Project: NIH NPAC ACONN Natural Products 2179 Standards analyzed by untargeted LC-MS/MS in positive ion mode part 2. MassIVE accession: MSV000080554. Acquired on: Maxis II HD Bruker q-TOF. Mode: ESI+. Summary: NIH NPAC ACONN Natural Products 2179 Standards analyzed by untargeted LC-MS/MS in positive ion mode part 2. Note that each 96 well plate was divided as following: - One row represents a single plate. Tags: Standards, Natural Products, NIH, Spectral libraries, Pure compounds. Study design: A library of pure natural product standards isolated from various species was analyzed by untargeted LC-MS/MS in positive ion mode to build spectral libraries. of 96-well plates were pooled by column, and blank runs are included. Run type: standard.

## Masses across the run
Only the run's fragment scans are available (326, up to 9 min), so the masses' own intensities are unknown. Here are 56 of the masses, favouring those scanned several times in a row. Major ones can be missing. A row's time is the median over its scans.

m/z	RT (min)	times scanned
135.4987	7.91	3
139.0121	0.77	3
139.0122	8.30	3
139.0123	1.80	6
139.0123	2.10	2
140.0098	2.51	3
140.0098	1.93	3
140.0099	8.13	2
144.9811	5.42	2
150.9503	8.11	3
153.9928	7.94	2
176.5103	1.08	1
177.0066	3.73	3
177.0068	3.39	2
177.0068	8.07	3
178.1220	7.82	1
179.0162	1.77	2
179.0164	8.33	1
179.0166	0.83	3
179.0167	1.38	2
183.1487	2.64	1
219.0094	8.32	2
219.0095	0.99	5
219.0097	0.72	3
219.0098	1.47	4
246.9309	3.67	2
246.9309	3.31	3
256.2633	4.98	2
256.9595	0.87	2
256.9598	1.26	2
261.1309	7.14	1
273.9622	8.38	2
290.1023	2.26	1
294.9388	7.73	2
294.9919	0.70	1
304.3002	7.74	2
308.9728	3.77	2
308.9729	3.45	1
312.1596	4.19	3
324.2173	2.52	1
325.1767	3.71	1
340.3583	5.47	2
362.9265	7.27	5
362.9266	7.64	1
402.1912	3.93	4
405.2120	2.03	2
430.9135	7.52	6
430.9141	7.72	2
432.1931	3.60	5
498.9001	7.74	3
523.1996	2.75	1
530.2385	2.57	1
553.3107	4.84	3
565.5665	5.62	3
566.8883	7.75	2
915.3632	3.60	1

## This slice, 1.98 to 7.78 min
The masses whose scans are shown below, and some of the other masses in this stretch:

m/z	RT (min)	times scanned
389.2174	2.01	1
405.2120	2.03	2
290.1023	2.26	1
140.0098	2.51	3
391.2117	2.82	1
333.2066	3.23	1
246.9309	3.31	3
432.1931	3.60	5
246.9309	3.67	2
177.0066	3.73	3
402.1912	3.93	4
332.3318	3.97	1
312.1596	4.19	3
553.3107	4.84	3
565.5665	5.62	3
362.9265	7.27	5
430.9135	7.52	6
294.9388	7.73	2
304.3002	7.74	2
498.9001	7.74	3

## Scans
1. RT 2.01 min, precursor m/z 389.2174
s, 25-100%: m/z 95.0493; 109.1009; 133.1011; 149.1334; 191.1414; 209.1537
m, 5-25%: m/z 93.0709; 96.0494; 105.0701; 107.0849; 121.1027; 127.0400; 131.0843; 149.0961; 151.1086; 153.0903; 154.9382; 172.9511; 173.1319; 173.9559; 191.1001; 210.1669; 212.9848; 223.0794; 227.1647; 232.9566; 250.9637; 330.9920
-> C19H33O8+; most likely C19H32O8 as [M+H]+. No structure assigned.

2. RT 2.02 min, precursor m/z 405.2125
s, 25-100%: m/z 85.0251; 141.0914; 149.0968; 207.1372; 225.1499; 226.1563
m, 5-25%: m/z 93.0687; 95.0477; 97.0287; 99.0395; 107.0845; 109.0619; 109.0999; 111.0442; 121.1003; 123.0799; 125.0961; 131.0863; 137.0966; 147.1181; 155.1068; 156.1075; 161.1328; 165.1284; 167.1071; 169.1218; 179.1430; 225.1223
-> C19H33O9+; most likely C19H32O9 as [M+H]+. No structure assigned.

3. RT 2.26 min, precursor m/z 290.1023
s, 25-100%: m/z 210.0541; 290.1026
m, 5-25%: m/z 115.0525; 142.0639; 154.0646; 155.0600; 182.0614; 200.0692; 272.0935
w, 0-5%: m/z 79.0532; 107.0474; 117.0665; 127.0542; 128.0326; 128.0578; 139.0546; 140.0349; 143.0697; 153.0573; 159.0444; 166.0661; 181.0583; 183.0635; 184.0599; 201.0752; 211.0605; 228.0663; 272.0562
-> The ion is C15H16NO5+.

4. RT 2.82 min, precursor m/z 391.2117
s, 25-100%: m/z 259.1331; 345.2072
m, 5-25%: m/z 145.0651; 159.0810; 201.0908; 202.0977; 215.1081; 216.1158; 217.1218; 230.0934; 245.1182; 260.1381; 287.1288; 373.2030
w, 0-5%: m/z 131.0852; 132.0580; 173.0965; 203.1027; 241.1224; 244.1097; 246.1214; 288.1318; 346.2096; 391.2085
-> C22H31O6+; most likely C22H30O6 as [M+H]+. No structure assigned.

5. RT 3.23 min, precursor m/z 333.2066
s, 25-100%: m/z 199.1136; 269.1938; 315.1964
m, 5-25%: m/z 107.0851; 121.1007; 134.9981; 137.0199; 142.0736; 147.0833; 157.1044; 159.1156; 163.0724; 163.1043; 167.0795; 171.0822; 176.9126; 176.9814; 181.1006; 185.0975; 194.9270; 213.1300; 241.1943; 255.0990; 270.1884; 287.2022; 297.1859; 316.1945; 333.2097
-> C20H29O4+; most likely C20H28O4 as [M+H]+. No structure assigned.
Possible structures for C20H28O4 [M+H]+ (probability):
  sphaeropsidin C, C=CC1(C)C=C2C(=O)CC3C(C)(C)CCCC3(C(=O)O)C2(O)CC1: 0.43
  none of these: 0.57

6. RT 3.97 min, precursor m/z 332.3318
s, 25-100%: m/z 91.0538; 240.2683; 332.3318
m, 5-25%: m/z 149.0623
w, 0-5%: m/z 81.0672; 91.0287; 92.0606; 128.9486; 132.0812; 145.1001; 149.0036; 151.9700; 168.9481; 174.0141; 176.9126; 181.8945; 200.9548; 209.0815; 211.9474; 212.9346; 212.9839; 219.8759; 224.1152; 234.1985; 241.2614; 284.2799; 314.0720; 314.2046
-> The ion is C23H42N+. Class: Benzene and substituted derivatives.

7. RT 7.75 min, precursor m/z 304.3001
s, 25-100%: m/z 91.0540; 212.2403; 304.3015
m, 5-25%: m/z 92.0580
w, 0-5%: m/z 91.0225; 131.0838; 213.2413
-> [M]+ of C21H38N: Benzododecinium, CCCCCCCCCCCC[N+](C)(C)Cc1ccccc1, or an isomer much like it. Class: Benzene and substituted derivatives.
Possible structures for C21H38N [M]+ (probability):
  Benzododecinium, CCCCCCCCCCCC[N+](C)(C)Cc1ccccc1: 0.48
  none of these: 0.52

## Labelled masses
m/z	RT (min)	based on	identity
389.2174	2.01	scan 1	probably C19H32O8 [M+H]+
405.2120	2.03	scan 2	probably C19H32O9 [M+H]+
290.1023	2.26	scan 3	C15H16NO5+
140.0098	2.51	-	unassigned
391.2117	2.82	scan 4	probably C22H30O6 [M+H]+
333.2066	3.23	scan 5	probably C20H28O4 [M+H]+
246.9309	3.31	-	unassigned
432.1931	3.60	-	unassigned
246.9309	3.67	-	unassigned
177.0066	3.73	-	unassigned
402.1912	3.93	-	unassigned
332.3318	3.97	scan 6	C23H42N+
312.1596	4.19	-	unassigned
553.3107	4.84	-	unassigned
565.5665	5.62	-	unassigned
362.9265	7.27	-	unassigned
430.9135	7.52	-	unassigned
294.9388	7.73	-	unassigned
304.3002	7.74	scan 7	Benzododecinium or an isomer, C21H38N [M]+, usually a lab contaminant
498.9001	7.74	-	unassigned